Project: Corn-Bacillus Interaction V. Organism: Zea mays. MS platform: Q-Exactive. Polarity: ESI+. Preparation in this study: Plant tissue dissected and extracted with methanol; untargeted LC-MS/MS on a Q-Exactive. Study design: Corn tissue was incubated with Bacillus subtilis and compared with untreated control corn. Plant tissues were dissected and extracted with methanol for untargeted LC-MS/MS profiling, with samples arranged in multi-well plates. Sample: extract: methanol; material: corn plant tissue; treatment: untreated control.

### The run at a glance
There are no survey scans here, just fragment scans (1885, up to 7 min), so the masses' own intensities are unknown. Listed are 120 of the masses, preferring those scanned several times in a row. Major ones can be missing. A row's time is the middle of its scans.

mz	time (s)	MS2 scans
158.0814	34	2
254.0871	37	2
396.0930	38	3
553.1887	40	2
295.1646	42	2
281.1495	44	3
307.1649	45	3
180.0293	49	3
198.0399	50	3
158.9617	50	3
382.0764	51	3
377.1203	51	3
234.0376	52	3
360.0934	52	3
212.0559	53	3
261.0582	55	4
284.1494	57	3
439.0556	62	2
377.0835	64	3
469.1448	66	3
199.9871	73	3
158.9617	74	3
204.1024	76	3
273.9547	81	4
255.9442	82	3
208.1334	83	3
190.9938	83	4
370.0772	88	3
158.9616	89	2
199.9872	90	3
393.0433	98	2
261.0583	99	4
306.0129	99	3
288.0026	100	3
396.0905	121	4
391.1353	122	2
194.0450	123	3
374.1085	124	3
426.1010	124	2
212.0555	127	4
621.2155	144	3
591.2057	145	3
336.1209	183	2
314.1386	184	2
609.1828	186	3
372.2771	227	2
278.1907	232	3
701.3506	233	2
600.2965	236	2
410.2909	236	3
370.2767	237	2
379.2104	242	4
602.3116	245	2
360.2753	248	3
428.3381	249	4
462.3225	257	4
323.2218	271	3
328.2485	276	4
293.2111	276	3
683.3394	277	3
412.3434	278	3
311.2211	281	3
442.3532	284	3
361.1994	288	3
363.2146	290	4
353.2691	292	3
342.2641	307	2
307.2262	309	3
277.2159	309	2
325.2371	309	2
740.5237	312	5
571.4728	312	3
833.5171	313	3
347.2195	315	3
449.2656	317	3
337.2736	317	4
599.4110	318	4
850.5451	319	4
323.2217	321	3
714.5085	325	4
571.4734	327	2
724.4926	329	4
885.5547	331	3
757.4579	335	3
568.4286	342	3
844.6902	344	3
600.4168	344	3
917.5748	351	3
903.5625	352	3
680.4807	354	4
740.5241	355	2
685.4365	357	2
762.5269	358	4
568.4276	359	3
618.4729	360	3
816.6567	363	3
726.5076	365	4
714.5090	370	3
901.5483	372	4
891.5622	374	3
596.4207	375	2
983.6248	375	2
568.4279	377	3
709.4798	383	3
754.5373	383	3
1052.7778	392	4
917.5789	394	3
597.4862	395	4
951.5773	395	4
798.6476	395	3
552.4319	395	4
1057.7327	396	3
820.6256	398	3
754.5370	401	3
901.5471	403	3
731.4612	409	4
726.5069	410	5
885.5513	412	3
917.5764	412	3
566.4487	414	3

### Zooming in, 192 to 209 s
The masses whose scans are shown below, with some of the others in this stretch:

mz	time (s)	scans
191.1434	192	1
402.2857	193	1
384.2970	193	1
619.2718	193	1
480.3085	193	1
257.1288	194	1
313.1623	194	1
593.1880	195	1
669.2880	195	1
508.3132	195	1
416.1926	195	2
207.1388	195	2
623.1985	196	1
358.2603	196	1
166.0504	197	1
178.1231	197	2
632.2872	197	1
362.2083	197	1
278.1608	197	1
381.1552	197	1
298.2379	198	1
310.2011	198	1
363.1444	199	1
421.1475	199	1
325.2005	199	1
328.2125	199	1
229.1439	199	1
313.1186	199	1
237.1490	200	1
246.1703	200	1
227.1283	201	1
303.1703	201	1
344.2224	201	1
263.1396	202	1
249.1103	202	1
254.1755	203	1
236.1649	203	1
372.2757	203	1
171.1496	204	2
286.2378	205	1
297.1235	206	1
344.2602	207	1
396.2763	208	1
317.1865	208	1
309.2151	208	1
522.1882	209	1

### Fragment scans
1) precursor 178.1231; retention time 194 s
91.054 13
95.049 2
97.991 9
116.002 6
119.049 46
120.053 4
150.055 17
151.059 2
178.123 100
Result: Ion formula C11H16NO+; adduct and structure open. Confidence 0.96.

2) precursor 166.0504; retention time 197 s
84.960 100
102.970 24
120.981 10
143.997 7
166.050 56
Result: Reads as calcium adduct ion (CaC2H12N3O3+). Confidence 0.59.

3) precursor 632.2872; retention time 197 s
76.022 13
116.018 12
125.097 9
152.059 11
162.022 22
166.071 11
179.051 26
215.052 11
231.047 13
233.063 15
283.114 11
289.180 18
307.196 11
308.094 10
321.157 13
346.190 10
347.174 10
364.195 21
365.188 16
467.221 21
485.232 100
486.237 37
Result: Ion C28H46N3O11S+, likely [M+H]+ of C28H45N3O11S; structure open. This scan alone may not settle the call. Confidence 0.75.

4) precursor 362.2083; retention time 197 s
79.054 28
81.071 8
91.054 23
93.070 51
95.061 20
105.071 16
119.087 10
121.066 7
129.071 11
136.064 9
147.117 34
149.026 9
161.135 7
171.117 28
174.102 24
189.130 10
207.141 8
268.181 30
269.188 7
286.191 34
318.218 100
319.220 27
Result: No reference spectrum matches. Formula candidates: C19H28N3O4+, score 0.12. Losses from the precursor: CO2 to 318.218. Small ions: 171.117 C13H15+, 147.117 C11H15+, 93.070 C7H9+, 91.054 C7H7+, 79.054 C6H7+. Commonly read as 91.054 (benzyl or tropylium), though other structures fit.

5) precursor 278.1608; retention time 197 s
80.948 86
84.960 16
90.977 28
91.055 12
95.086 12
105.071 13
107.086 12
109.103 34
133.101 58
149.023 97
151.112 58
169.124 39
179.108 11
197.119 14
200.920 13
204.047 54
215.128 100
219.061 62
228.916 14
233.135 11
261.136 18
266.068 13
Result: Peaks explained: 215.128 C11H19O4+, 149.023 C8H5O3+. Ion C12H24NO6+, likely [M+NH4]+ of C12H20O6; structure open.

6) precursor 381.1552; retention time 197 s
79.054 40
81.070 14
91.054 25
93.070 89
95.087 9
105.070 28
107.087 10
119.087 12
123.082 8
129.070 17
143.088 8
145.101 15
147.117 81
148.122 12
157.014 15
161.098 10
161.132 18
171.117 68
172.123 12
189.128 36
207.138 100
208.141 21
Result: Fragment formulas: 207.138 C13H19O2+, 147.117 C11H15+, 93.070 C7H9+. Best ion formula, uncertain: C19H25O8+. Confidence 0.77.

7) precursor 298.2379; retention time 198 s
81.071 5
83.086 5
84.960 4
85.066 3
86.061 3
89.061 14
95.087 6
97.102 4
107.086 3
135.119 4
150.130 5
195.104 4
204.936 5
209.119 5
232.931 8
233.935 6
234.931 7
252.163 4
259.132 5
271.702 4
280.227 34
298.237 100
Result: Peaks explained: 280.227 C17H30NO2+, 83.086 C6H11+, 81.071 C6H9+. Ion C17H32NO3+, likely [M+H]+ of C17H31NO3; structure open.

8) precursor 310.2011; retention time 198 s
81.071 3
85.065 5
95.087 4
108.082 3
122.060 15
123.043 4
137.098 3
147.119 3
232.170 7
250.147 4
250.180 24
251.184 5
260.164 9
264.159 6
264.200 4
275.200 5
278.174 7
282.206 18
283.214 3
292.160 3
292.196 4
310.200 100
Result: Best ion formula, uncertain: C17H28NO4+. Confidence 0.78.

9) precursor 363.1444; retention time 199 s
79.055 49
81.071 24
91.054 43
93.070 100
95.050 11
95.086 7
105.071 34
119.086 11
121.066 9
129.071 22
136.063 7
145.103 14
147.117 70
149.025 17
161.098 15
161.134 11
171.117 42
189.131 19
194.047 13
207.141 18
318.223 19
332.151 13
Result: Best ion formula, uncertain: C19H23O7+. This ion alone may not settle the call. Confidence 0.75.

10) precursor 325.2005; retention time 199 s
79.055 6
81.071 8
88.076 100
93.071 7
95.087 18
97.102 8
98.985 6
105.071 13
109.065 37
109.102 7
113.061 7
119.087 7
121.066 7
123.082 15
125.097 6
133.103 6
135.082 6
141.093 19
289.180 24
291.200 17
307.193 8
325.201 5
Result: Best ion formula, uncertain: C18H29O5+. This ion alone may not settle the call. Some main peaks are unassigned, so the spectrum may be mixed.

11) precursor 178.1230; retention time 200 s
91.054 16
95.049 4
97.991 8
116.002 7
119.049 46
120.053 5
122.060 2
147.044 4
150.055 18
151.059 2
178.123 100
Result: Ion formula C11H16NO+; adduct and structure open. Confidence 0.96.

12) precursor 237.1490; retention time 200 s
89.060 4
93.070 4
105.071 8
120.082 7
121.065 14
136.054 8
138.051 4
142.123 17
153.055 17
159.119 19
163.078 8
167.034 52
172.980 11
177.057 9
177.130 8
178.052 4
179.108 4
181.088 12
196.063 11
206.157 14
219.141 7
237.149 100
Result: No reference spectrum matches. No confident formula. Small ions: 121.065 C8H9O+, 93.070 C7H9+, 89.060 C4H9O2+.

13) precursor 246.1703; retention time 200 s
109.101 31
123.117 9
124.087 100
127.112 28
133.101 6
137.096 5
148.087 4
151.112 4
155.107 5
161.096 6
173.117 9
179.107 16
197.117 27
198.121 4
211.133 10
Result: Fragments: 211.133 C12H19O3+, 197.117 C11H17O3+, 179.107 C11H15O2+, 127.112 C8H15O+, 123.117 C9H15+, 109.101 C8H13+. Ion C12H24NO4+, likely [M+NH4]+ of C12H20O4; structure open. Confidence 0.93.

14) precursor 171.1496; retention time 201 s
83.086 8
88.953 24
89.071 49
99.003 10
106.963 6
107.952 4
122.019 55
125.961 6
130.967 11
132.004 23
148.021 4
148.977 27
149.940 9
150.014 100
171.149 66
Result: Best ion formula, uncertain: C9H19N2O+. The call may need more than this one scan. Some main peaks are unassigned, so the spectrum may be mixed.

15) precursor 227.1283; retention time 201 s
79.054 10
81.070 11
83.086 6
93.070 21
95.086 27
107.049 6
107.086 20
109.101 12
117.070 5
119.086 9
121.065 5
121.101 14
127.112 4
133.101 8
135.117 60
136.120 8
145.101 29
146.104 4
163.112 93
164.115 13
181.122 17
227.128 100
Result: Ion C12H19O4+, likely [M+H]+ of C12H18O4; structure open. Confidence 0.91.

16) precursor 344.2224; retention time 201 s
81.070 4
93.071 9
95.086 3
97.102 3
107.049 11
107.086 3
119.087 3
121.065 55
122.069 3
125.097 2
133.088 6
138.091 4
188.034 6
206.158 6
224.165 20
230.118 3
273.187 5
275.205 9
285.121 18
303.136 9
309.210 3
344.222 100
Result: Best ion formula, uncertain: C21H30NO3+. This scan alone may not settle the call. Confidence 0.89.

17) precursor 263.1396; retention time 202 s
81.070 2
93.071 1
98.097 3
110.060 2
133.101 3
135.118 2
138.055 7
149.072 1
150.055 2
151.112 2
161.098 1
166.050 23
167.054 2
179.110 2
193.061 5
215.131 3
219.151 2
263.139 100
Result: Best ion formula, uncertain: C14H19N2O3+. This scan alone may not settle the call. Confidence 0.76.
Structure candidates for C14H18N2O3 [M+H]+, most likely first:
- Methohexital, C=CCC1(C(C)C#CCC)C(=O)NC(=O)N(C)C1=O 35%
- something else 65%

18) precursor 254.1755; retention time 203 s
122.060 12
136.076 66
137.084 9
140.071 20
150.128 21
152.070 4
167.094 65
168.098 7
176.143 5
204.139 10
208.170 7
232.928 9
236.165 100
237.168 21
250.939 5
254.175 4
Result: Fragment formulas: 236.165 C14H22NO2+, 150.128 C10H16N+, 140.071 C7H10NO2+, 136.076 C8H10NO+. Ion C14H24NO3+, likely [M+H]+ of C14H23NO3; structure open. Confidence 0.95.

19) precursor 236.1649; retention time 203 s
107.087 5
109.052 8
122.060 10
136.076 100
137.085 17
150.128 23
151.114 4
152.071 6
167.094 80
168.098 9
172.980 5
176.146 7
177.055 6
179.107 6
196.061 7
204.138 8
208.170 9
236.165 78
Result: Appears at about the same time as scan 18, and the two masses fit one molecule, C14H23NO3, as [M+H]+ there and [M+H-H2O]+ here. That would make the ion C14H22NO2+.

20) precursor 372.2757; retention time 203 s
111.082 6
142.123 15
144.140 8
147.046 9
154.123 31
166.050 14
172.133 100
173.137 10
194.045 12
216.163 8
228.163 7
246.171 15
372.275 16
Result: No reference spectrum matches. Formula candidates: C20H38NO5+, score 0.48.

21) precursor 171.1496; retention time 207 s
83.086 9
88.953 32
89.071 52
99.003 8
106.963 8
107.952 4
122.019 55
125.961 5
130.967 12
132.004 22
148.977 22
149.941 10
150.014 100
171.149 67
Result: Best ion formula, uncertain: C9H19N2O+. The call may need more than this one scan. Some main peaks are unassigned, so the spectrum may be mixed.

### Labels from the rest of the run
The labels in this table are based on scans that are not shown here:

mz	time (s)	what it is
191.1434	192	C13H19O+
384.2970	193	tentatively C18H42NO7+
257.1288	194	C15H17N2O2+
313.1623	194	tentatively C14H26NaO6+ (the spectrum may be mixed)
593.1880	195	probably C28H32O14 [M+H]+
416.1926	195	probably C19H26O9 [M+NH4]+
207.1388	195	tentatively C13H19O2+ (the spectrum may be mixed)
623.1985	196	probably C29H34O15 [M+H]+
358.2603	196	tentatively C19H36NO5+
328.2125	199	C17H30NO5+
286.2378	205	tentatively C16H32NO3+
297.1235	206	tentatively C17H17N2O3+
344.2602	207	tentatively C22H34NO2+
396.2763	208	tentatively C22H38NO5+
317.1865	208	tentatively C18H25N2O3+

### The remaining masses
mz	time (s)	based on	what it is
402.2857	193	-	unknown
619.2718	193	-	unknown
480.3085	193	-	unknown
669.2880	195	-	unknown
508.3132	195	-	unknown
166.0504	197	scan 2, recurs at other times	probably a calcium adduct ion (perhaps background, or a peak's tail)
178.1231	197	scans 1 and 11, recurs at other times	C11H16NO+ (perhaps background, or a peak's tail)
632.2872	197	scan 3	probably C28H45N3O11S [M+H]+
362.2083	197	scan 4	unknown
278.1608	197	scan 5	probably C12H20O6 [M+NH4]+
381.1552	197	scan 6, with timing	probably [M+H-H2O]+ of the molecule that gives 416.1926 (C19H26O9)
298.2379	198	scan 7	probably C17H31NO3 [M+H]+
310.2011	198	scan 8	tentatively C17H28NO4+
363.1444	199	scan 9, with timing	probably [M+H-2H2O]+ of the molecule that gives 416.1926 (C19H26O9)
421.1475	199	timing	probably [M+Na]+ of the molecule that gives 416.1926 (C19H26O9)
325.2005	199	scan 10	tentatively C18H29O5+ (the spectrum may be mixed)
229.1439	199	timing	probably [M+H]+ of the molecule that gives 246.1703 (C12H20O4)
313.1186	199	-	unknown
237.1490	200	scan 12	unknown
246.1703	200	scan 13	probably C12H20O4 [M+NH4]+
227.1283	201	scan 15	probably C12H18O4 [M+H]+
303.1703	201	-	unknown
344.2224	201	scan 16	tentatively C21H30NO3+
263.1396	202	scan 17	tentatively C14H19N2O3+
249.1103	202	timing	probably [M+Na]+ of the molecule that gives 227.1283 (C12H18O4)
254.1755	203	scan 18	probably C14H23NO3 [M+H]+
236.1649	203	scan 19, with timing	probably [M+H-H2O]+ of the molecule that gives 254.1755 (C14H23NO3)
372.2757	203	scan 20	unknown
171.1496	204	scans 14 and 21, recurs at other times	tentatively C9H19N2O+ (the spectrum may be mixed) (perhaps background, or a peak's tail)
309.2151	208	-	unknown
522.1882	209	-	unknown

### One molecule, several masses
- At 195 s, 4 masses probably come from one molecule, C19H26O9: 416.1926 [M+NH4]+, 421.1475 [M+Na]+, 381.1552 [M+H-H2O]+ and 363.1444 [M+H-2H2O]+.
- At 200 s, 2 masses probably come from one molecule, C12H20O4: 246.1703 [M+NH4]+ and 229.1439 [M+H]+.
- At 201 s, 2 masses probably come from one molecule, C12H18O4: 227.1283 [M+H]+ and 249.1103 [M+Na]+.
- At 203 s, 2 masses probably come from one molecule, C14H23NO3: 254.1755 [M+H]+ and 236.1649 [M+H-H2O]+.